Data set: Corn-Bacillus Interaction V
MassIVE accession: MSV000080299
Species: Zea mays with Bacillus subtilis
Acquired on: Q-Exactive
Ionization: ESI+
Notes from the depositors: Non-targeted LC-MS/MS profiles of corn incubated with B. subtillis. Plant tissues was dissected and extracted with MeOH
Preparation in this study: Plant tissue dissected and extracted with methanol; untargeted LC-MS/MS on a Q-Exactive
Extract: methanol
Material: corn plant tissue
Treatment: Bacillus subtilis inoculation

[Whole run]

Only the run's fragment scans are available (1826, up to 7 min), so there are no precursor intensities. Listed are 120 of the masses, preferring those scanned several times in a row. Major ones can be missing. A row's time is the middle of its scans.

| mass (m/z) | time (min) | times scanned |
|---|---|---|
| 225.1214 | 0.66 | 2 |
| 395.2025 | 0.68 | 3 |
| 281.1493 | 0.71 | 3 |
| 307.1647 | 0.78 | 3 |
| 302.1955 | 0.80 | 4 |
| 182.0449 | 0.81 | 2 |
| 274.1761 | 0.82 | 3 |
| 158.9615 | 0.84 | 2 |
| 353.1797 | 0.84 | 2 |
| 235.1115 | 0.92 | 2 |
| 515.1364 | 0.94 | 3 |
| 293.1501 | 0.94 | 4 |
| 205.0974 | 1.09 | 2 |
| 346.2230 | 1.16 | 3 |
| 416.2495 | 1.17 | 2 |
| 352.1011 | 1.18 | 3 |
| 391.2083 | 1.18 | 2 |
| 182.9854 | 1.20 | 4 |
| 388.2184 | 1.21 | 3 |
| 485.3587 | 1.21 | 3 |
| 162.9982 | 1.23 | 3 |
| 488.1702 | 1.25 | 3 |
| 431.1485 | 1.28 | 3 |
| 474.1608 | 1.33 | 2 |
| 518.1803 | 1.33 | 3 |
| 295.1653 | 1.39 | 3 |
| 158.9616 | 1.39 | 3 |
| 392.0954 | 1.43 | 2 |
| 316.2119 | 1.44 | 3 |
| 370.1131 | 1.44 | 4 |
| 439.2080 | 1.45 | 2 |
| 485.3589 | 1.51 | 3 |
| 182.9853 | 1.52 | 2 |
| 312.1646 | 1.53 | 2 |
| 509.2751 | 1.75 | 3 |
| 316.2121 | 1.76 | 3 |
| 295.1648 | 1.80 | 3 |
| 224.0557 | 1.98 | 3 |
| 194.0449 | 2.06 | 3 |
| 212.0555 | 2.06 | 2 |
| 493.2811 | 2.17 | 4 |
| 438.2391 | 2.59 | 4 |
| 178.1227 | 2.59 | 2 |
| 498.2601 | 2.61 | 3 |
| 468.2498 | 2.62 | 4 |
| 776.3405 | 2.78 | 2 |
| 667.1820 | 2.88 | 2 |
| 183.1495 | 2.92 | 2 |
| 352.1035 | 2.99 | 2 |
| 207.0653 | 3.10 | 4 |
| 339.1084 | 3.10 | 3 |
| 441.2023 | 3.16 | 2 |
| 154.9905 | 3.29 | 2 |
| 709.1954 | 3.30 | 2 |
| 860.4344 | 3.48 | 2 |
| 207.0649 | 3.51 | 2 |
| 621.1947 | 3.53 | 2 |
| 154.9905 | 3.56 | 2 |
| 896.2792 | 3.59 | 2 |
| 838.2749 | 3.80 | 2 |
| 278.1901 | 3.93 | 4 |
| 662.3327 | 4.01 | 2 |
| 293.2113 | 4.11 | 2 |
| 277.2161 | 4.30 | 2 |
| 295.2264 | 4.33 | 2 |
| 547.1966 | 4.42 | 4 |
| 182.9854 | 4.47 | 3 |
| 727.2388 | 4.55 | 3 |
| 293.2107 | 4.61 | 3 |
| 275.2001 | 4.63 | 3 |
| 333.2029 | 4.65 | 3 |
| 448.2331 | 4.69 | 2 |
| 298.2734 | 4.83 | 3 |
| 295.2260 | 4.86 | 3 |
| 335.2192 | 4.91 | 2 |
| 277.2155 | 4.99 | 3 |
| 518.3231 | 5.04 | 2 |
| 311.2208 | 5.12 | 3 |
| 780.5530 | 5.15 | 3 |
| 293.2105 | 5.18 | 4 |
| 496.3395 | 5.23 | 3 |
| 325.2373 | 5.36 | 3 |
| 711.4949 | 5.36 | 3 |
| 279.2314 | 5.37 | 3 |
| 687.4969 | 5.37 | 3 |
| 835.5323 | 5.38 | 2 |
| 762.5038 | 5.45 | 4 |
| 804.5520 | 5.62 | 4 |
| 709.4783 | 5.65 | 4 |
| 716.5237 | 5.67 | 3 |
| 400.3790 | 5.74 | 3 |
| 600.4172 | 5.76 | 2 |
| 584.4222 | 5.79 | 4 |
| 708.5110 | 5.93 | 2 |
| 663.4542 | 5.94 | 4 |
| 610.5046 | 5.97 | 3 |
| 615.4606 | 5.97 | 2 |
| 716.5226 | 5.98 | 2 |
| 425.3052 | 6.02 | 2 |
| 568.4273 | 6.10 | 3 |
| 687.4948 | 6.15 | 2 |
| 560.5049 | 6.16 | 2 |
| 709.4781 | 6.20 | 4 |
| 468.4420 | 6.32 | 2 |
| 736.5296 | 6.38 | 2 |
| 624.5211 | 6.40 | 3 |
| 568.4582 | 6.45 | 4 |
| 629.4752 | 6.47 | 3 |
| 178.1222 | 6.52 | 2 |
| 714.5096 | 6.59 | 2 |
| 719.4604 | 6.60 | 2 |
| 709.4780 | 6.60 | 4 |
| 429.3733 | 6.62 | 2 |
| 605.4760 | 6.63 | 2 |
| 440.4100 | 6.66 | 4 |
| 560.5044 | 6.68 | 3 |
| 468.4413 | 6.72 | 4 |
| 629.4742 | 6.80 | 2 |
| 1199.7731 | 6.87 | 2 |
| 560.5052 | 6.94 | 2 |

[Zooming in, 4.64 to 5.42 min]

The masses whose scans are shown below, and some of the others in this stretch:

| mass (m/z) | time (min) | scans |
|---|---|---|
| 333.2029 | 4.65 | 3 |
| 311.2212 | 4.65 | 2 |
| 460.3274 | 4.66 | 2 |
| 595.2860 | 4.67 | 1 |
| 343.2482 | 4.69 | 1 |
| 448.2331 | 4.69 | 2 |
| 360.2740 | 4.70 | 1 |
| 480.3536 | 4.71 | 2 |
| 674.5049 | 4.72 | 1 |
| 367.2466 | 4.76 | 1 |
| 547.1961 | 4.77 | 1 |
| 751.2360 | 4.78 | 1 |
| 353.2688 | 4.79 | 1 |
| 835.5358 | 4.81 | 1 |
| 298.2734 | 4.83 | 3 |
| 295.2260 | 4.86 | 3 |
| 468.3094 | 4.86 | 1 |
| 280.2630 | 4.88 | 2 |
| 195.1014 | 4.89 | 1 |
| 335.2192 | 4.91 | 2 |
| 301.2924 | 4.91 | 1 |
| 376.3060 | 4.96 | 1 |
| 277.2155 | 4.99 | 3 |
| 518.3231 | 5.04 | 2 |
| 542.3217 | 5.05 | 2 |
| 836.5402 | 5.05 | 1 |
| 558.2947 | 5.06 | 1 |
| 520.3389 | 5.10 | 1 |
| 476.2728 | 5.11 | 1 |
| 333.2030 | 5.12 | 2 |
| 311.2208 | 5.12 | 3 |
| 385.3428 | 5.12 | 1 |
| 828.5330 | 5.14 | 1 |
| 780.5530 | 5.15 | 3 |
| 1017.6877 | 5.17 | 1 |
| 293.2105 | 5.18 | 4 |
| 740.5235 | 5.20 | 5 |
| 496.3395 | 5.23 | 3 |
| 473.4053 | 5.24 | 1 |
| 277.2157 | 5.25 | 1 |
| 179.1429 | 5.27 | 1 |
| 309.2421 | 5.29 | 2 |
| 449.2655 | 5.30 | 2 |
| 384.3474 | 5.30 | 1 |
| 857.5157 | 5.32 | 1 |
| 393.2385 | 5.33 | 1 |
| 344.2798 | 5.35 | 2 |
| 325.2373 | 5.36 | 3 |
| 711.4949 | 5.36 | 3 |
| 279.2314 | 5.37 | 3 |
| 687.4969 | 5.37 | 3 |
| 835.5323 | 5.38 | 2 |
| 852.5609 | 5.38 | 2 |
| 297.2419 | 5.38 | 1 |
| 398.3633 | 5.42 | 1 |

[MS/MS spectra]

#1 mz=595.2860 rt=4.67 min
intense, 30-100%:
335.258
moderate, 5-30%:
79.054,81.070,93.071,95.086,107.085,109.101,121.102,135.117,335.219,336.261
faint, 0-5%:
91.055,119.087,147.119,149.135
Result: Probably LPI 18:3, C27H47O12P, as [M+H]+. Estimated probability 0.73.
Assigned peaks:
- m/z 79.054 C6H7+
- m/z 81.070 C6H9+
- m/z 91.055 C7H7+
- m/z 93.071 C7H9+
- m/z 95.086 C7H11+
- m/z 107.085 C8H11+
- m/z 109.101 C8H13+
- m/z 121.102 C9H13+
- m/z 135.117 C10H15+
- m/z 335.258 C21H35O3+

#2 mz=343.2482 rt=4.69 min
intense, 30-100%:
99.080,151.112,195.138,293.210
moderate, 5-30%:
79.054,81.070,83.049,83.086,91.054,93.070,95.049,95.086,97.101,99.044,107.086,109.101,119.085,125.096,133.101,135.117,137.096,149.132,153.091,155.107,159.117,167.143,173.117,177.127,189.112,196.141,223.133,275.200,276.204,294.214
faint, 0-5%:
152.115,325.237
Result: Tentatively the lipid FA 18:2;O3 methyl ester (C19H34O5, [M+H]+). Estimated probability 0.51.
Assigned peaks:
- m/z 79.054 C6H7+
- m/z 81.070 C6H9+
- m/z 83.049 C5H7O+
- m/z 83.086 C6H11+
- m/z 91.054 C7H7+
- m/z 93.070 C7H9+
- m/z 95.049 C6H7O+
- m/z 95.086 C7H11+
- m/z 97.101 C7H13+
- m/z 99.044 C5H7O2+
- m/z 99.080 C6H11O+
- m/z 107.086 C8H11+
- m/z 109.101 C8H13+
- m/z 119.085 C9H11+
- m/z 125.096 C8H13O+
- m/z 133.101 C10H13+
- m/z 135.117 C10H15+
- m/z 137.096 C9H13O+
- m/z 149.132 C11H17+
- m/z 151.112 C10H15O+
- m/z 153.091 C9H13O2+
- m/z 155.107 C9H15O2+
- m/z 159.117 C12H15+
- m/z 167.143 C11H19O+
- m/z 173.117 C9H17O3+
- m/z 177.127 C12H17O+
- m/z 189.112 C9H17O4+
- m/z 195.138 C12H19O2+
- m/z 275.200 C18H27O2+
- m/z 293.210 C18H29O3+
- m/z 325.237 C19H33O4+

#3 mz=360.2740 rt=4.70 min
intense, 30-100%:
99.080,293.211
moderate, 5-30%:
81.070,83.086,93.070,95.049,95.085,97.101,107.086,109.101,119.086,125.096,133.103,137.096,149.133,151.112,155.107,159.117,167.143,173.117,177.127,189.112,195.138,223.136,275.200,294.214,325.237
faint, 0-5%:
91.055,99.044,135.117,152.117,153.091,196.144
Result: Elutes with scan 2, and together they fit one molecule, C19H34O5, as [M+H]+ there and [M+NH4]+ here. So this ion is probably C19H38NO5+.
Assigned peaks:
- m/z 81.070 C6H9+
- m/z 83.086 C6H11+
- m/z 91.055 C7H7+
- m/z 93.070 C7H9+
- m/z 95.049 C6H7O+
- m/z 95.085 C7H11+
- m/z 97.101 C7H13+
- m/z 99.044 C5H7O2+
- m/z 99.080 C6H11O+
- m/z 107.086 C8H11+
- m/z 109.101 C8H13+
- m/z 119.086 C9H11+
- m/z 125.096 C8H13O+
- m/z 135.117 C10H15+
- m/z 137.096 C9H13O+
- m/z 149.133 C11H17+
- m/z 151.112 C10H15O+
- m/z 153.091 C9H13O2+
- m/z 155.107 C9H15O2+
- m/z 159.117 C12H15+
- m/z 167.143 C11H19O+
- m/z 173.117 C9H17O3+
- m/z 177.127 C12H17O+
- m/z 189.112 C9H17O4+
- m/z 195.138 C12H19O2+
- m/z 275.200 C18H27O2+
- m/z 293.211 C18H29O3+
- m/z 325.237 C19H33O4+

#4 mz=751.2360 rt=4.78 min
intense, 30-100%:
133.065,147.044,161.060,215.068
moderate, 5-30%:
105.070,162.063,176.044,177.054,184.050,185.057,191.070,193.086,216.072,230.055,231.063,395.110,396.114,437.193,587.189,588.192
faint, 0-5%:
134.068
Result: C40H40NaO13+; most likely C40H40O13 as [M+Na]+. No structure assigned. Estimated probability 0.94.
Assigned peaks:
- m/z 105.070 C8H9+
- m/z 133.065 C9H9O+
- m/z 147.044 C9H7O2+
- m/z 161.060 C10H9O2+
- m/z 176.044 C8H9NaO3+•
- m/z 177.054 C10H9O3+
- m/z 184.050 C10H9NaO2+•
- m/z 185.057 C10H10NaO2+
- m/z 191.070 C11H11O3+
- m/z 193.086 C11H13O3+
- m/z 215.068 C11H12NaO3+
- m/z 231.063 C11H12NaO4+
- m/z 395.110 C20H20NaO7+
- m/z 437.193 C24H30NaO6+

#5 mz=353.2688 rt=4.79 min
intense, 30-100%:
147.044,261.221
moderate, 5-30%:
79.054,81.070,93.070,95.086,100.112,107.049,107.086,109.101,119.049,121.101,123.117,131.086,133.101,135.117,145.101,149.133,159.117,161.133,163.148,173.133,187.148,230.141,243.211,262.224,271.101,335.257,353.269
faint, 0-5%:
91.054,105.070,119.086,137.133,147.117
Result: Composition C21H37O4+; not identified further. Estimated probability 1.00.
Assigned peaks:
- m/z 79.054 C6H7+
- m/z 81.070 C6H9+
- m/z 91.054 C7H7+
- m/z 93.070 C7H9+
- m/z 95.086 C7H11+
- m/z 105.070 C8H9+
- m/z 107.049 C7H7O+
- m/z 107.086 C8H11+
- m/z 109.101 C8H13+
- m/z 119.049 C8H7O+
- m/z 119.086 C9H11+
- m/z 121.101 C9H13+
- m/z 123.117 C9H15+
- m/z 131.086 C10H11+
- m/z 133.101 C10H13+
- m/z 135.117 C10H15+
- m/z 137.133 C10H17+
- m/z 145.101 C11H13+
- m/z 147.044 C9H7O2+
- m/z 147.117 C11H15+
- m/z 149.133 C11H17+
- m/z 159.117 C12H15+
- m/z 161.133 C12H17+
- m/z 163.148 C12H19+
- m/z 173.133 C13H17+
- m/z 187.148 C14H19+
- m/z 243.211 C18H27+
- m/z 261.221 C18H29O+
- m/z 335.257 C21H35O3+
- m/z 353.269 C21H37O4+ (precursor)

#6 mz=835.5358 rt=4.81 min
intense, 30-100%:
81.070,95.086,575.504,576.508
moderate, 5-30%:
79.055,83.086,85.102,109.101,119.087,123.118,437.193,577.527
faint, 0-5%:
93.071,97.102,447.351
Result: C43H80O13P+; most likely C43H79O13P as [M+H]+. No structure assigned. Estimated probability 0.94.
Assigned peaks:
- m/z 79.055 C6H7+
- m/z 81.070 C6H9+
- m/z 83.086 C6H11+
- m/z 85.102 C6H13+
- m/z 93.071 C7H9+
- m/z 95.086 C7H11+
- m/z 97.102 C7H13+
- m/z 109.101 C8H13+
- m/z 437.193 C19H34O9P+
- m/z 575.504 C37H67O4+

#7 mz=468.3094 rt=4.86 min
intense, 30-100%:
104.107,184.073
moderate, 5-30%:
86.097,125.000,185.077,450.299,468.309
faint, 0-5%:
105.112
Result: Level 3: LPC 14:0 | C22H46NO7P | [M+H]+.
Assigned peaks:
- m/z 86.097 C5H12N+
- m/z 104.107 C5H14NO+
- m/z 125.000 C2H6O4P+
- m/z 184.073 C5H15NO4P+
- m/z 450.299 C22H45NO6P+
- m/z 468.309 C22H47NO7P+ (precursor)

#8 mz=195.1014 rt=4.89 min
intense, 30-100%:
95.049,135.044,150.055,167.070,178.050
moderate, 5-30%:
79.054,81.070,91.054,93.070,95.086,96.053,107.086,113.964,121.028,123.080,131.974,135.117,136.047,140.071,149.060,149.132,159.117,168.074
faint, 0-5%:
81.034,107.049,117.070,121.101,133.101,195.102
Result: C11H15O3+; most likely C11H14O3 as [M+H]+. No structure assigned. Estimated probability 0.90.
Candidates for C11H14O3 [M+H]+, with the chance of each:
- Butyl paraben, CCCCOC(=O)c1ccc(O)cc1 (7%)
- Ethyl 4-ethoxybenzoate, CCOC(=O)c1ccc(OCC)cc1 (4%)
- other (89%)
Assigned peaks:
- m/z 79.054 C6H7+
- m/z 81.034 C5H5O+
- m/z 81.070 C6H9+
- m/z 91.054 C7H7+
- m/z 93.070 C7H9+
- m/z 95.049 C6H7O+
- m/z 95.086 C7H11+
- m/z 107.049 C7H7O+
- m/z 107.086 C8H11+
- m/z 117.070 C9H9+
- m/z 121.028 C7H5O2+
- m/z 121.101 C9H13+
- m/z 123.080 C8H11O+
- m/z 133.101 C10H13+
- m/z 135.044 C8H7O2+
- m/z 149.060 C9H9O2+
- m/z 167.070 C9H11O3+
- m/z 195.102 C11H15O3+ (precursor)

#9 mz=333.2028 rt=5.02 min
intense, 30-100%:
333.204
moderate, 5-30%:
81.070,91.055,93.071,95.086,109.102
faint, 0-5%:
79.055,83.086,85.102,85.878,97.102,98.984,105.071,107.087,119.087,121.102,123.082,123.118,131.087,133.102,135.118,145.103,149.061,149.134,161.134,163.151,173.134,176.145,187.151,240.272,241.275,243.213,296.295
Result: Probably FA 18:3;O2, C18H30O4, as [M+Na]+. This scan alone may not settle the call. Estimated probability 0.71.
Assigned peaks:
- m/z 79.055 C6H7+
- m/z 81.070 C6H9+
- m/z 83.086 C6H11+
- m/z 85.102 C6H13+
- m/z 91.055 C7H7+
- m/z 93.071 C7H9+
- m/z 95.086 C7H11+
- m/z 97.102 C7H13+
- m/z 105.071 C8H9+
- m/z 123.118 C9H15+
- m/z 135.118 C10H15+
- m/z 333.204 C18H30NaO4+ (precursor)

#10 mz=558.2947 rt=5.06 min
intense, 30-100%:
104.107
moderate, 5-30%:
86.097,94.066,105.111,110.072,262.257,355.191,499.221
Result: Tentatively the lipid LPC 18:2 (C26H50NO7P, [M+K]+). Estimated probability 0.55.
Assigned peaks:
- m/z 86.097 C5H12N+
- m/z 94.066 C6H8N+
- m/z 104.107 C5H14NO+
- m/z 499.221 C23H41KO7P+

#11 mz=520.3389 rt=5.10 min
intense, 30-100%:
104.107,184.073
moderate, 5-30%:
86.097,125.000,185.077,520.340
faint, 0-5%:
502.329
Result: Appears at about the same time as scan 10, and together they fit one molecule, C26H50NO7P, as [M+K]+ there and [M+H]+ here. Lipid: LPC 18:2 (C26H50NO7P, [M+H]+).
Assigned peaks:
- m/z 86.097 C5H12N+
- m/z 104.107 C5H14NO+
- m/z 125.000 C2H6O4P+
- m/z 184.073 C5H15NO4P+
- m/z 502.329 C26H49NO6P+
- m/z 520.340 C26H51NO7P+ (precursor)

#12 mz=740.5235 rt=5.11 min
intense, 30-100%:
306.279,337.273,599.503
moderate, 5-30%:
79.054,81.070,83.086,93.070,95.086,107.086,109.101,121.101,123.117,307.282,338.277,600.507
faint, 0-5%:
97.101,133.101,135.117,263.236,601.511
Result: phosphatidylethanolamine; PE 36:4; C41H74NO8P; [M+H]+.
Assigned peaks:
- m/z 79.054 C6H7+
- m/z 81.070 C6H9+
- m/z 83.086 C6H11+
- m/z 93.070 C7H9+
- m/z 95.086 C7H11+
- m/z 97.101 C7H13+
- m/z 107.086 C8H11+
- m/z 109.101 C8H13+
- m/z 121.101 C9H13+
- m/z 123.117 C9H15+
- m/z 133.101 C10H13+
- m/z 135.117 C10H15+
- m/z 263.236 C18H31O+
- m/z 306.279 C20H36NO+
- m/z 337.273 C21H37O3+
- m/z 599.503 C39H67O4+

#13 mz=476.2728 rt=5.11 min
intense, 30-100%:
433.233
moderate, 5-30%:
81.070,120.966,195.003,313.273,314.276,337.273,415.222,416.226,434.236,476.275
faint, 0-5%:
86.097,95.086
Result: Tentative: LPE 16:0 (C21H44NO7P, [M+Na]+).
Assigned peaks:
- m/z 81.070 C6H9+
- m/z 95.086 C7H11+
- m/z 195.003 C3H9NaO6P+
- m/z 313.273 C19H37O3+
- m/z 415.222 C19H37NaO6P+
- m/z 433.233 C19H39NaO7P+
- m/z 476.275 C21H44NNaO7P+ (precursor)

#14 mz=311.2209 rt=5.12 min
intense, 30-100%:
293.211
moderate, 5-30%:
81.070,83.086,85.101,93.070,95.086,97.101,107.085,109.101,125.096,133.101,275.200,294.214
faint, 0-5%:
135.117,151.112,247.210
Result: Appears at about the same time as scan 9, and the two masses fit one molecule, C18H30O4, as [M+Na]+ there and [M+H]+ here. The ion is then C18H31O4+.
Assigned peaks:
- m/z 81.070 C6H9+
- m/z 83.086 C6H11+
- m/z 85.101 C6H13+
- m/z 93.070 C7H9+
- m/z 95.086 C7H11+
- m/z 97.101 C7H13+
- m/z 107.085 C8H11+
- m/z 109.101 C8H13+
- m/z 125.096 C8H13O+
- m/z 133.101 C10H13+
- m/z 135.117 C10H15+
- m/z 151.112 C10H15O+
- m/z 275.200 C18H27O2+
- m/z 293.211 C18H29O3+

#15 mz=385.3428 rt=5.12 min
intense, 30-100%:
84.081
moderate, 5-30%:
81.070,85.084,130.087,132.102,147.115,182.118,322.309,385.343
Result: C22H45N2O3+; most likely C22H44N2O3 as [M+H]+. No structure assigned. Estimated probability 0.96.
Candidates for C22H44N2O3 [M+H]+, with the chance of each:
- 2-amino-6-(hexadecanoylamino)hexanoic acid, CCCCCCCCCCCCCCCC(=O)NCCCCC(N)C(=O)O (18%)
- Lys-C16:0, CCCCCCCCCCCCCCCC(=O)NC(CCCCN)C(=O)O (12%)
- other (70%)
Assigned peaks:
- m/z 81.070 C6H9+
- m/z 84.081 C5H10N+
- m/z 130.087 C6H12NO2+
- m/z 132.102 C6H14NO2+
- m/z 182.118 C10H16NO2+
- m/z 322.309 C21H40NO+
- m/z 385.343 C22H45N2O3+ (precursor)

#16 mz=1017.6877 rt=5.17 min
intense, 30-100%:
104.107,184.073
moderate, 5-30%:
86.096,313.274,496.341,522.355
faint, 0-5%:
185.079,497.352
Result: Low-mass fragments fit 104.107 C5H14NO+, 86.096 C5H12N+. No confident formula. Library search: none.

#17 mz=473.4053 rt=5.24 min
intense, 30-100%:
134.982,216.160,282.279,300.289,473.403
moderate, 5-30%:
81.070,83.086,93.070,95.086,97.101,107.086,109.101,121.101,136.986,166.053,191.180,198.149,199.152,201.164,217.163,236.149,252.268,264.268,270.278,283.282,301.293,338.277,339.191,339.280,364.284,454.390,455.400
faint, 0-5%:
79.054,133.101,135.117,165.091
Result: Low-mass fragments fit 121.101 C9H13+, 109.101 C8H13+, 107.086 C8H11+, 97.101 C7H13+, 95.086 C7H11+, 93.070 C7H9+, 83.086 C6H11+, 81.070 C6H9+. No confident formula. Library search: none.

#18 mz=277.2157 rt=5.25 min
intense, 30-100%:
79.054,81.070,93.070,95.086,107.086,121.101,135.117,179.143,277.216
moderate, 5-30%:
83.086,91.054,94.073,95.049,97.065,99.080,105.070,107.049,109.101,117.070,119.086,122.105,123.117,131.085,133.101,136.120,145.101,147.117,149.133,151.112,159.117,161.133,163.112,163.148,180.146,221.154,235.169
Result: Composition C18H29O2+; not identified further. Estimated probability 1.00.
Assigned peaks:
- m/z 79.054 C6H7+
- m/z 81.070 C6H9+
- m/z 83.086 C6H11+
- m/z 91.054 C7H7+
- m/z 93.070 C7H9+
- m/z 95.049 C6H7O+
- m/z 95.086 C7H11+
- m/z 97.065 C6H9O+
- m/z 99.080 C6H11O+
- m/z 105.070 C8H9+
- m/z 107.049 C7H7O+
- m/z 107.086 C8H11+
- m/z 109.101 C8H13+
- m/z 117.070 C9H9+
- m/z 119.086 C9H11+
- m/z 121.101 C9H13+
- m/z 123.117 C9H15+
- m/z 131.085 C10H11+
- m/z 133.101 C10H13+
- m/z 135.117 C10H15+
- m/z 145.101 C11H13+
- m/z 147.117 C11H15+
- m/z 149.133 C11H17+
- m/z 151.112 C10H15O+
- m/z 159.117 C12H15+
- m/z 161.133 C12H17+
- m/z 163.112 C11H15O+
- m/z 163.148 C12H19+
- m/z 179.143 C12H19O+
- m/z 221.154 C14H21O2+
- m/z 235.169 C15H23O2+
- m/z 277.216 C18H29O2+ (precursor)

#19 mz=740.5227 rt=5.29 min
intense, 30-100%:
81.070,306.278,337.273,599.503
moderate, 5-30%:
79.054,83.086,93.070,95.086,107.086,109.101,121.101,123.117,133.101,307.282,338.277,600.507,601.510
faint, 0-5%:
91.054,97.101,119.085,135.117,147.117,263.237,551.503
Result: Level 3: PE 36:4 | C41H74NO8P | [M+H]+. Only the total of carbons and double bonds is known.
Assigned peaks:
- m/z 79.054 C6H7+
- m/z 81.070 C6H9+
- m/z 83.086 C6H11+
- m/z 91.054 C7H7+
- m/z 93.070 C7H9+
- m/z 95.086 C7H11+
- m/z 97.101 C7H13+
- m/z 107.086 C8H11+
- m/z 109.101 C8H13+
- m/z 119.085 C9H11+
- m/z 121.101 C9H13+
- m/z 123.117 C9H15+
- m/z 133.101 C10H13+
- m/z 135.117 C10H15+
- m/z 147.117 C11H15+
- m/z 263.237 C18H31O+
- m/z 306.278 C20H36NO+
- m/z 337.273 C21H37O3+
- m/z 551.503 C35H67O4+
- m/z 599.503 C39H67O4+

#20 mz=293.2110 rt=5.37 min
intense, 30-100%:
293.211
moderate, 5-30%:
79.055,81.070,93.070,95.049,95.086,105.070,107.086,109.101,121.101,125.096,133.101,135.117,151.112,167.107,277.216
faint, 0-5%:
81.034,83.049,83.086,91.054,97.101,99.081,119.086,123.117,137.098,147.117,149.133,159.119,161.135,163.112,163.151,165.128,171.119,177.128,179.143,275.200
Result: Composition C18H29O3+; not identified further. Estimated probability 1.00.
Assigned peaks:
- m/z 79.055 C6H7+
- m/z 81.034 C5H5O+
- m/z 81.070 C6H9+
- m/z 83.049 C5H7O+
- m/z 83.086 C6H11+
- m/z 91.054 C7H7+
- m/z 93.070 C7H9+
- m/z 95.049 C6H7O+
- m/z 95.086 C7H11+
- m/z 97.101 C7H13+
- m/z 99.081 C6H11O+
- m/z 105.070 C8H9+
- m/z 107.086 C8H11+
- m/z 109.101 C8H13+
- m/z 119.086 C9H11+
- m/z 121.101 C9H13+
- m/z 123.117 C9H15+
- m/z 125.096 C8H13O+
- m/z 133.101 C10H13+
- m/z 135.117 C10H15+
- m/z 147.117 C11H15+
- m/z 149.133 C11H17+
- m/z 151.112 C10H15O+
- m/z 163.112 C11H15O+
- m/z 165.128 C11H17O+
- m/z 167.107 C10H15O2+
- m/z 177.128 C12H17O+
- m/z 179.143 C12H19O+
- m/z 275.200 C18H27O2+
- m/z 293.211 C18H29O3+ (precursor)

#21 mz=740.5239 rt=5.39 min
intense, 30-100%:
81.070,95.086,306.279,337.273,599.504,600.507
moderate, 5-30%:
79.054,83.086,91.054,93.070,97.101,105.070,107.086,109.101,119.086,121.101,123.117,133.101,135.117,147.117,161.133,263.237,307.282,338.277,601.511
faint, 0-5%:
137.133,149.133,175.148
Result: [M+H]+ of PE 36:4, C41H74NO8P (rule-based lipid annotation).
Assigned peaks:
- m/z 79.054 C6H7+
- m/z 81.070 C6H9+
- m/z 83.086 C6H11+
- m/z 91.054 C7H7+
- m/z 93.070 C7H9+
- m/z 95.086 C7H11+
- m/z 97.101 C7H13+
- m/z 105.070 C8H9+
- m/z 107.086 C8H11+
- m/z 109.101 C8H13+
- m/z 119.086 C9H11+
- m/z 121.101 C9H13+
- m/z 123.117 C9H15+
- m/z 133.101 C10H13+
- m/z 135.117 C10H15+
- m/z 137.133 C10H17+
- m/z 147.117 C11H15+
- m/z 149.133 C11H17+
- m/z 161.133 C12H17+
- m/z 175.148 C13H19+
- m/z 263.237 C18H31O+
- m/z 306.279 C20H36NO+
- m/z 337.273 C21H37O3+
- m/z 599.504 C39H67O4+

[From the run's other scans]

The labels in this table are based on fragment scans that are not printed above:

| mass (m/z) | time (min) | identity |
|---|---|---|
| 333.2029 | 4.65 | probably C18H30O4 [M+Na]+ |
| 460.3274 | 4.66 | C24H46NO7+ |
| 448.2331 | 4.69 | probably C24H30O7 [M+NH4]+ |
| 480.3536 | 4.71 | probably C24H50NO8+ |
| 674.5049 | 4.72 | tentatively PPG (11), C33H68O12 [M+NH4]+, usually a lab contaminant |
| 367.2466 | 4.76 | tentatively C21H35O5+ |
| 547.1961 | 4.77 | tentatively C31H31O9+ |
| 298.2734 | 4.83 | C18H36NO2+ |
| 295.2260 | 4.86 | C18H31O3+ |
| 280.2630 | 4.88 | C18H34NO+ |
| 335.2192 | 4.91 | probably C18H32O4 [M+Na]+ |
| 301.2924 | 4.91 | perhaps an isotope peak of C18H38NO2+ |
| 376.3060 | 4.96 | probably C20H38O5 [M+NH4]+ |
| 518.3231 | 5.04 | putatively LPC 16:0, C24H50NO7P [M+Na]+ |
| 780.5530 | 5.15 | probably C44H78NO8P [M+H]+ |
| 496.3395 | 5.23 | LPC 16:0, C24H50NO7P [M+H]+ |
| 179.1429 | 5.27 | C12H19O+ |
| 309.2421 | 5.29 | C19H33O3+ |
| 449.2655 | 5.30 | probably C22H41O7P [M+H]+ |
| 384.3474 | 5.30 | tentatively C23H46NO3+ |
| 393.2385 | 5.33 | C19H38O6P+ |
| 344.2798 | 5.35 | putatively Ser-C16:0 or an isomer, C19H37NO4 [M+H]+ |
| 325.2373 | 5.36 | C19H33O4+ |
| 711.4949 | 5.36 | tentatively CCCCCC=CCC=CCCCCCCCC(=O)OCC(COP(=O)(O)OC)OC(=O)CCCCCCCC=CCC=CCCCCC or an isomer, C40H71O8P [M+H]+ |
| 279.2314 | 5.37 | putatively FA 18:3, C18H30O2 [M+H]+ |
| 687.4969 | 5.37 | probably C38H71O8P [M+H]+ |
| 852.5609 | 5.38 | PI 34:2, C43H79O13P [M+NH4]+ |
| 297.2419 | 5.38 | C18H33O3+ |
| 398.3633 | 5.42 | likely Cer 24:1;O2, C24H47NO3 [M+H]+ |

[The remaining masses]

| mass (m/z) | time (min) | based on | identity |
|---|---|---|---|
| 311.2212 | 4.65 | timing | probably [M+H]+ of the molecule that gives 333.2029 (C18H30O4) |
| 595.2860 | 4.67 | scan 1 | likely LPI 18:3, C27H47O12P [M+H]+ |
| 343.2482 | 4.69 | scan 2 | tentatively FA 18:2;O3 methyl ester, C19H34O5 [M+H]+ |
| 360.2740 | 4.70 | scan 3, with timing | probably [M+NH4]+ of the molecule that gives 343.2482 (tentatively FA 18:2;O3 methyl ester) |
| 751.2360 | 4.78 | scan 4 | probably C40H40O13 [M+Na]+ |
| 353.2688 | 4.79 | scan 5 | C21H37O4+ |
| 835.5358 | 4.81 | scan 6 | probably C43H79O13P [M+H]+ |
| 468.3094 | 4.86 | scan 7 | LPC 14:0, C22H46NO7P [M+H]+ |
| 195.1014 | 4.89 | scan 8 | probably C11H14O3 [M+H]+ |
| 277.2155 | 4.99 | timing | probably [M+H-2H2O]+ of the molecule that gives 335.2192 (C18H32O4) |
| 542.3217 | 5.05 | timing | probably [M+Na]+ of the molecule that gives 520.3389 (LPC 18:2) |
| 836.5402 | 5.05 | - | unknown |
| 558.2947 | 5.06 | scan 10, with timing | probably [M+K]+ of the molecule that gives 520.3389 (LPC 18:2) |
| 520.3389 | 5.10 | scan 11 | LPC 18:2, C26H50NO7P [M+H]+ |
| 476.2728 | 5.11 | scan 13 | tentatively LPE 16:0 or an isomer, C21H44NO7P [M+Na]+ |
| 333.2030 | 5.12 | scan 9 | likely FA 18:3;O2, C18H30O4 [M+Na]+ |
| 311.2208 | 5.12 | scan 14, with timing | probably [M+H]+ of the molecule that gives 333.2030 (likely FA 18:3;O2) |
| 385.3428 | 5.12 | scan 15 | probably C22H44N2O3 [M+H]+ |
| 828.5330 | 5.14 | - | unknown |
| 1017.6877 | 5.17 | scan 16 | unknown |
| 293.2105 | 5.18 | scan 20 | C18H29O3+ |
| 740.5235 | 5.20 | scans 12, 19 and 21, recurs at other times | PE 36:4, C41H74NO8P [M+H]+ (perhaps background, or a peak's tail) |
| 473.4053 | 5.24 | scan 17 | unknown |
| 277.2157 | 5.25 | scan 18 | C18H29O2+ |
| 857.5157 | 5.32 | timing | probably [M+Na]+ of the molecule that gives 852.5609 (PI 34:2) |
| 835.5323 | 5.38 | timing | probably [M+H]+ of the molecule that gives 852.5609 (PI 34:2) |

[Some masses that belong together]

- At 4.65 min, 2 masses probably come from one molecule, C18H30O4: 333.2029 [M+Na]+ and 311.2212 [M+H]+.
- At 4.69 min, 2 masses probably come from one molecule, tentatively FA 18:2;O3 methyl ester (C19H34O5): 343.2482 [M+H]+ and 360.2740 [M+NH4]+.
- At 4.91 min, 2 masses probably come from one molecule, C18H32O4: 335.2192 [M+Na]+ and 277.2155 [M+H-2H2O]+.
- At 5.10 min, 3 masses probably come from one molecule, LPC 18:2 (C26H50NO7P): 520.3389 [M+H]+, 542.3217 [M+Na]+ and 558.2947 [M+K]+.
- At 5.12 min, 2 masses probably come from one molecule, likely FA 18:3;O2 (C18H30O4): 333.2030 [M+Na]+ and 311.2208 [M+H]+.
- At 5.38 min, 3 masses probably come from one molecule, PI 34:2 (C43H79O13P): 852.5609 [M+NH4]+, 835.5323 [M+H]+ and 857.5157 [M+Na]+.